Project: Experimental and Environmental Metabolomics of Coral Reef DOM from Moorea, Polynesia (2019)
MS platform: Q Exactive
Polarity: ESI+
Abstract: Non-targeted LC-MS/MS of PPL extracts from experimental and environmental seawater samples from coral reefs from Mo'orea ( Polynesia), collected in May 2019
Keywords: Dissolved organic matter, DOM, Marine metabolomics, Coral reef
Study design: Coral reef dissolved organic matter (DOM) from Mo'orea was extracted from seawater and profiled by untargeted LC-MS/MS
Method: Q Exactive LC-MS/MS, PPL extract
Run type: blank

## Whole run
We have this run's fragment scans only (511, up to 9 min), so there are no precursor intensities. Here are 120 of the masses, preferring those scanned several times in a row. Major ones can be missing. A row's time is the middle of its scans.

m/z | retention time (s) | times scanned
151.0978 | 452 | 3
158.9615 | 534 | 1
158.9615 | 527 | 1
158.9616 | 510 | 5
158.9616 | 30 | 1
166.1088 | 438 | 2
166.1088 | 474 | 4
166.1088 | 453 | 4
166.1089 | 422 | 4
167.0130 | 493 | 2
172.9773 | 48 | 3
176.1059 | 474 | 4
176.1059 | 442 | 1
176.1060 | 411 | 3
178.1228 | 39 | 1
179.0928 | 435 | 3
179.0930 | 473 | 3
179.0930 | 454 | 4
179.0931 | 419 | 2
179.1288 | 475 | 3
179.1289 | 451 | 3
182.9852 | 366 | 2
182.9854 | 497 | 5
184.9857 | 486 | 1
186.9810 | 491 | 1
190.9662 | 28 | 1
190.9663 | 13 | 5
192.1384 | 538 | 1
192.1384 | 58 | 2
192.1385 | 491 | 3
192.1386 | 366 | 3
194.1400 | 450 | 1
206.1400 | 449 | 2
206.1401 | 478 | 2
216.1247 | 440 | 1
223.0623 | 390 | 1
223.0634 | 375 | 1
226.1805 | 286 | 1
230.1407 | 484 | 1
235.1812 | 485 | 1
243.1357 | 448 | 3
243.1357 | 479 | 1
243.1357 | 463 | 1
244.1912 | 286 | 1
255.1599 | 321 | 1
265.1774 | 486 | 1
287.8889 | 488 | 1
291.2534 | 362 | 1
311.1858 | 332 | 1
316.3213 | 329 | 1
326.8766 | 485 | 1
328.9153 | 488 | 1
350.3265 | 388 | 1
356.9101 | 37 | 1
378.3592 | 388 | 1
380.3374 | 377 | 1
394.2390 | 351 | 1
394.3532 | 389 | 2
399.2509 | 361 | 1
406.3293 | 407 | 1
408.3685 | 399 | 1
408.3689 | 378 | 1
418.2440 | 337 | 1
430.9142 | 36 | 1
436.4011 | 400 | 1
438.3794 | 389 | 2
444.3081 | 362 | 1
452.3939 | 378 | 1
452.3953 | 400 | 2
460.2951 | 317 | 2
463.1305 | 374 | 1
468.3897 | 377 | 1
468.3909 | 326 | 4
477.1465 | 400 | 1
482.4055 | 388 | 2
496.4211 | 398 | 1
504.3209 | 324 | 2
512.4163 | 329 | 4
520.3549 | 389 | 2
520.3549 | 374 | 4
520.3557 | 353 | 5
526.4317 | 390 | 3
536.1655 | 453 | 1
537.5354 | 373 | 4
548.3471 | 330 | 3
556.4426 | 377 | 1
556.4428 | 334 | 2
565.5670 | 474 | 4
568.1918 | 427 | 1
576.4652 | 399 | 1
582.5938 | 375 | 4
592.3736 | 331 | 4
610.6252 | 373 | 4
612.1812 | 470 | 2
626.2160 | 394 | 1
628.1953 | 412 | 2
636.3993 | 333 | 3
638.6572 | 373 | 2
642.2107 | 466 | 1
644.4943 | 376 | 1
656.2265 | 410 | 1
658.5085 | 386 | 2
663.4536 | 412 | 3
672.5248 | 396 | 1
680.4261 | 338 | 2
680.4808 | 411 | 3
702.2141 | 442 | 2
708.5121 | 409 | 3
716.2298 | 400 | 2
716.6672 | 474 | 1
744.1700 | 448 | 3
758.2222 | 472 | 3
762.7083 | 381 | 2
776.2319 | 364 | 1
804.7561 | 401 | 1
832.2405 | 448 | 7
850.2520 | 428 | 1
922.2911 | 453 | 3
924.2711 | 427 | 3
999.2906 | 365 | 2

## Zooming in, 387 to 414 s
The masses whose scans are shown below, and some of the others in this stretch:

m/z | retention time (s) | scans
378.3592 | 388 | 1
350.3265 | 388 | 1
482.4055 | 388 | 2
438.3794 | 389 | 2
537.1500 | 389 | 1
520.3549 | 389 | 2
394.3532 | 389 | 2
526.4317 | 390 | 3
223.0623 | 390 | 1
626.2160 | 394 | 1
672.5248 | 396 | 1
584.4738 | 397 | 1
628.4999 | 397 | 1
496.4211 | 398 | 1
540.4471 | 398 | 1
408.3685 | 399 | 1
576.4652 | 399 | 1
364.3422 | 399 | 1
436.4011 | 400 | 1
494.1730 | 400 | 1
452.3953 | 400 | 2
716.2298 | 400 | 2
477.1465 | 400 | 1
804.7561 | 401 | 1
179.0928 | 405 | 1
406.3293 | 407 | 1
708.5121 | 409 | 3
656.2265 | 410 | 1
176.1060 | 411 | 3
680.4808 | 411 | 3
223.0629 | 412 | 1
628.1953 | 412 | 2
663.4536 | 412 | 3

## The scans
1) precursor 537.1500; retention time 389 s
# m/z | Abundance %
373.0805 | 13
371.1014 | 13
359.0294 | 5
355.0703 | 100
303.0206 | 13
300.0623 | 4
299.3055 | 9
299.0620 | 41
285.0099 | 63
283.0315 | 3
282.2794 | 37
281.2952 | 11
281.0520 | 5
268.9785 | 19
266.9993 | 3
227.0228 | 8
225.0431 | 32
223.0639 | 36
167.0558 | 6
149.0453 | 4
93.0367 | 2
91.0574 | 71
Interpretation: Reads as siloxane background ion. Confidence 0.95.

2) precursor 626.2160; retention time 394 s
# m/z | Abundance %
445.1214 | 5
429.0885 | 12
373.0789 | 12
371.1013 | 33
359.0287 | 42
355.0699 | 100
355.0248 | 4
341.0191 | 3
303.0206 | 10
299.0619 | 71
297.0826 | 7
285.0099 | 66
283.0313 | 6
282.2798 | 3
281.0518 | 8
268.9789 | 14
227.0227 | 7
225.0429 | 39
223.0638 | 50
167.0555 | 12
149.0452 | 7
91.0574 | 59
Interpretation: Reads as siloxane background ion. Confidence 0.95.

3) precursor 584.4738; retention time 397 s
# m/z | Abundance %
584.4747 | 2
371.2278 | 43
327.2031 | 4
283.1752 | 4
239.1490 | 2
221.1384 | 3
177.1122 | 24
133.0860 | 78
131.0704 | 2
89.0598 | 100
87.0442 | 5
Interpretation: Tentatively CCCCCCCCCCCCCCOCCOCCOCCOCCOCCOCCOCCOCCO or a related isomer (C30H62O9, [M+NH4]+). Confidence 0.60.
Assigned peaks:
- 87.0442 = C4H7O2+
- 89.0598 = C4H9O2+
- 133.0860 = C6H13O3+
- 177.1122 = C8H17O4+
- 283.1752 = C12H27O7+
- 371.2278 = C16H35O9+
- 584.4747 = C30H66NO9+ (precursor)

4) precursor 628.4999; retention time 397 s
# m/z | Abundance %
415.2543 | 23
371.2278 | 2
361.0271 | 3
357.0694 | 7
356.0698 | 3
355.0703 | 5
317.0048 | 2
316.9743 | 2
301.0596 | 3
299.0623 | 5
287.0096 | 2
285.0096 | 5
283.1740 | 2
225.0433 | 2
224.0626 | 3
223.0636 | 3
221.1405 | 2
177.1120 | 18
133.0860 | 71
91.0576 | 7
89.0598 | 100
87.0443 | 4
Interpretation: Tentatively CCCCCCCCCCCCCCOCCOCCOCCOCCOCCOCCOCCOCCOCCO or a related isomer (C32H66O10, [M+NH4]+). Confidence 0.63. Likely class: Organooxygen compounds.
Assigned peaks:
- 87.0443 = C4H7O2+
- 89.0598 = C4H9O2+
- 133.0860 = C6H13O3+
- 177.1120 = C8H17O4+
- 415.2543 = C18H39O10+

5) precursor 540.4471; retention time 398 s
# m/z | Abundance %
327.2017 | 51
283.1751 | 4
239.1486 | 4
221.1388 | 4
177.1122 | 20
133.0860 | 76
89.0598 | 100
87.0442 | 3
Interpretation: Tentatively CCCCCCCCCCCCCCOCCOCCOCCOCCOCCOCCOCCO or a related isomer (C28H58O8, [M+NH4]+). Confidence 0.61. Likely class: Organooxygen compounds.
Assigned peaks:
- 239.1486 = C10H23O6+
- 283.1751 = C12H27O7+
- 327.2017 = C14H31O8+

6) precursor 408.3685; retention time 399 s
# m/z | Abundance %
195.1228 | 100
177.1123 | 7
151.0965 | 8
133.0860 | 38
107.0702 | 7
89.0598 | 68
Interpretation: Tentatively 2-[2-[2-(2-tetradecoxyethoxy)ethoxy]ethoxy]ethanol, CCCCCCCCCCCCCCOCCOCCOCCOCCO or a related isomer (C22H46O5, [M+NH4]+). Confidence 0.64. Likely class: Organooxygen compounds.
Assigned peaks:
- 107.0702 = C4H11O3+
- 151.0965 = C6H15O4+
- 195.1228 = C8H19O5+

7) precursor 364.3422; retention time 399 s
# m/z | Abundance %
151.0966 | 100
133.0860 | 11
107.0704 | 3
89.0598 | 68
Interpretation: Tentatively 2-[2-(2-tetradecoxyethoxy)ethoxy]ethanol, CCCCCCCCCCCCCCOCCOCCOCCO or a related isomer (C20H42O4, [M+NH4]+). Confidence 0.70. Likely class: Organooxygen compounds.
Assigned peaks:
- 151.0966 = C6H15O4+

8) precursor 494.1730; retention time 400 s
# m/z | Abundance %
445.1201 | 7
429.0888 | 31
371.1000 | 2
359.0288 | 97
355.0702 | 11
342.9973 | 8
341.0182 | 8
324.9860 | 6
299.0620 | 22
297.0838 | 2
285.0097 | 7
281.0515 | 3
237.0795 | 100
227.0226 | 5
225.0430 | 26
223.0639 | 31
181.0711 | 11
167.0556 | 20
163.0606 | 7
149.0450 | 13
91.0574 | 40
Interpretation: Reads as siloxane background ion. Confidence 0.95.

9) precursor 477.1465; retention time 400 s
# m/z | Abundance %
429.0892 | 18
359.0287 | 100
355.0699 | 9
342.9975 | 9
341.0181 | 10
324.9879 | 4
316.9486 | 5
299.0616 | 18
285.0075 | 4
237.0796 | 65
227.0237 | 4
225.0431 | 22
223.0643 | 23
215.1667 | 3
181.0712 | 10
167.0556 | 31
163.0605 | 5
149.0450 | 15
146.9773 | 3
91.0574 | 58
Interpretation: Reads as siloxane background ion. Confidence 0.95.

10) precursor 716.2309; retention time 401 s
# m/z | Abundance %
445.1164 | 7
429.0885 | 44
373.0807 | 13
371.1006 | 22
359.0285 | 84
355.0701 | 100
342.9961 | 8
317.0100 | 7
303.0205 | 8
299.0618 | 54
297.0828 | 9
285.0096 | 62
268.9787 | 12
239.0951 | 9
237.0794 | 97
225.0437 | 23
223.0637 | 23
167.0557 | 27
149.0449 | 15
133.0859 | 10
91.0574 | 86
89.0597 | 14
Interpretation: Reads as siloxane background ion. Confidence 0.95.

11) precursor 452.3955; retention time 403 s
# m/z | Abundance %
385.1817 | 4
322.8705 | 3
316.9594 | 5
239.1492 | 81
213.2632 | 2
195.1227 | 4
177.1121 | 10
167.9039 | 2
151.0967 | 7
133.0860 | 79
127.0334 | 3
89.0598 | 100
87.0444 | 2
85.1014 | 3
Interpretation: Likely CCCCCCCCCCCCCCOCCOCCOCCOCCOCCO or a close isomer (C24H50O6, [M+NH4]+). Confidence 0.74.
Assigned peaks:
- 151.0967 = C6H15O4+
- 239.1492 = C10H23O6+

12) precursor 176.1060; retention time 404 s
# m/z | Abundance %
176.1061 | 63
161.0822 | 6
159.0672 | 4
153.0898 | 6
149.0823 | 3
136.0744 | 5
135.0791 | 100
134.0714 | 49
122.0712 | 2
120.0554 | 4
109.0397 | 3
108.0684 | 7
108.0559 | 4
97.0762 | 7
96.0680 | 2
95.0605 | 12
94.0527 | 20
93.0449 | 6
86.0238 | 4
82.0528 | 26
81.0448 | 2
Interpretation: Small ions: 134.0714 C7H8N3+.

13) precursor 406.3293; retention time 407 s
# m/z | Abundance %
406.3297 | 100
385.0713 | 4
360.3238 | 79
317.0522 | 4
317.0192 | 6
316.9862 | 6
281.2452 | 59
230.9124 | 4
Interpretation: Ion C23H45NNaO3+, likely [M+Na]+ of C23H45NO3; structure open. Confidence 0.70.
Structure candidates for C23H45NO3 [M+Na]+, most likely first:
- Serinolamide A, CCCCCCCCCCCCCC=CCCC(=O)N(C)C(CO)COC: 25%
- 11-(dodecanoylamino)undecanoic acid, CCCCCCCCCCCC(=O)NCCCCCCCCCCC(=O)O: 5%
- other: 70%
Assigned peaks:
- 281.2452 = C16H34NaO2+
- 360.3238 = C22H43NNaO+ (loss of CH2O2)
- 406.3297 = C23H45NNaO3+ (precursor)

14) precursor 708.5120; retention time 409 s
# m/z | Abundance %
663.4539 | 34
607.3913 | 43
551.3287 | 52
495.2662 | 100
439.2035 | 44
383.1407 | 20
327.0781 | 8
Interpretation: Mass differences fit C2H7N to 663.4539. Tentative formulas, best first: C44H71NO4P+ 0.12.

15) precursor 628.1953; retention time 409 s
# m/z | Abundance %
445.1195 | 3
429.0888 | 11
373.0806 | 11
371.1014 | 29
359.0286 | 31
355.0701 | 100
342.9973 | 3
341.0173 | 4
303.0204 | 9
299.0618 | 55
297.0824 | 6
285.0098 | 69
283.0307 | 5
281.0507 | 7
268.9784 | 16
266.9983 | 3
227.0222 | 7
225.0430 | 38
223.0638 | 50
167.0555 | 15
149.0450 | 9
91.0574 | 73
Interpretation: Reads as siloxane background ion. Confidence 0.95.

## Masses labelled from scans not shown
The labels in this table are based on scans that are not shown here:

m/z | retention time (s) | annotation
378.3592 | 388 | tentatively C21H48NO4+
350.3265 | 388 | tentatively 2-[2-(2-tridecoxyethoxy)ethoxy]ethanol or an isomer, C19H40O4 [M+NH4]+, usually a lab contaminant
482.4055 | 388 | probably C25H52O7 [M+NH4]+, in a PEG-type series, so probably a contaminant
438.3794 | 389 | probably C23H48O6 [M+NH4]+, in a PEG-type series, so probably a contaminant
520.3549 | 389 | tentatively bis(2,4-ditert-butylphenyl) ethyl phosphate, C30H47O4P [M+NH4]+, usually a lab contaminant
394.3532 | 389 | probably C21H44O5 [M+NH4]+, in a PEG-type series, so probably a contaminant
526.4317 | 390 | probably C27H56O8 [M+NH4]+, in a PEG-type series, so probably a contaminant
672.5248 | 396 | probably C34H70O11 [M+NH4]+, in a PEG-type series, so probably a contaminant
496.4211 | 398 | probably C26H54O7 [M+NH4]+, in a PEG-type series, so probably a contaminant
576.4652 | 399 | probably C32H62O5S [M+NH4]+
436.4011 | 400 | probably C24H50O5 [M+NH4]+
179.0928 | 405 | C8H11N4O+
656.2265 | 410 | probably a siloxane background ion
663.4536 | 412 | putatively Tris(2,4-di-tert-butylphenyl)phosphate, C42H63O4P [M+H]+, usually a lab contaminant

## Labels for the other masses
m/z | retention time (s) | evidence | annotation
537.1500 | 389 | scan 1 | probably a siloxane background ion
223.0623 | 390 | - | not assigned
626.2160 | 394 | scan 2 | probably a siloxane background ion
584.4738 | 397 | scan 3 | tentatively CCCCCCCCCCCCCCOCCOCCOCCOCCOCCOCCOCCOCCO or an isomer, C30H62O9 [M+NH4]+, usually a lab contaminant
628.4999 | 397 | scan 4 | tentatively CCCCCCCCCCCCCCOCCOCCOCCOCCOCCOCCOCCOCCOCCO or an isomer, C32H66O10 [M+NH4]+, usually a lab contaminant
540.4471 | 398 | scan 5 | tentatively CCCCCCCCCCCCCCOCCOCCOCCOCCOCCOCCOCCO or an isomer, C28H58O8 [M+NH4]+, usually a lab contaminant
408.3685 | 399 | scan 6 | tentatively 2-[2-[2-(2-tetradecoxyethoxy)ethoxy]ethoxy]ethanol or an isomer, C22H46O5 [M+NH4]+, usually a lab contaminant
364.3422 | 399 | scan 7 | tentatively 2-[2-(2-tetradecoxyethoxy)ethoxy]ethanol or an isomer, C20H42O4 [M+NH4]+, usually a lab contaminant
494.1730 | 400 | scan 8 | probably a siloxane background ion
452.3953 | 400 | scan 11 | likely CCCCCCCCCCCCCCOCCOCCOCCOCCOCCO or an isomer, C24H50O6 [M+NH4]+, usually a lab contaminant
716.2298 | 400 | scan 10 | probably a siloxane background ion
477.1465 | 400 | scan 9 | probably a siloxane background ion
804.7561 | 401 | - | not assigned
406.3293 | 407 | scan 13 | probably C23H45NO3 [M+Na]+
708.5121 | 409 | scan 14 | not assigned
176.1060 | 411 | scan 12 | not assigned
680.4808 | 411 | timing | probably [M+NH4]+ of the molecule that gives 663.4536 (putatively Tris(2,4-di-tert-butylphenyl)phosphate), usually a lab contaminant
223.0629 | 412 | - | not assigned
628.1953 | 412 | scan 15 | probably a siloxane background ion

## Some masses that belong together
- At 412 s, 2 masses probably come from one molecule, putatively Tris(2,4-di-tert-butylphenyl)phosphate (C42H63O4P), usually a lab contaminant: 663.4536 [M+H]+ and 680.4808 [M+NH4]+.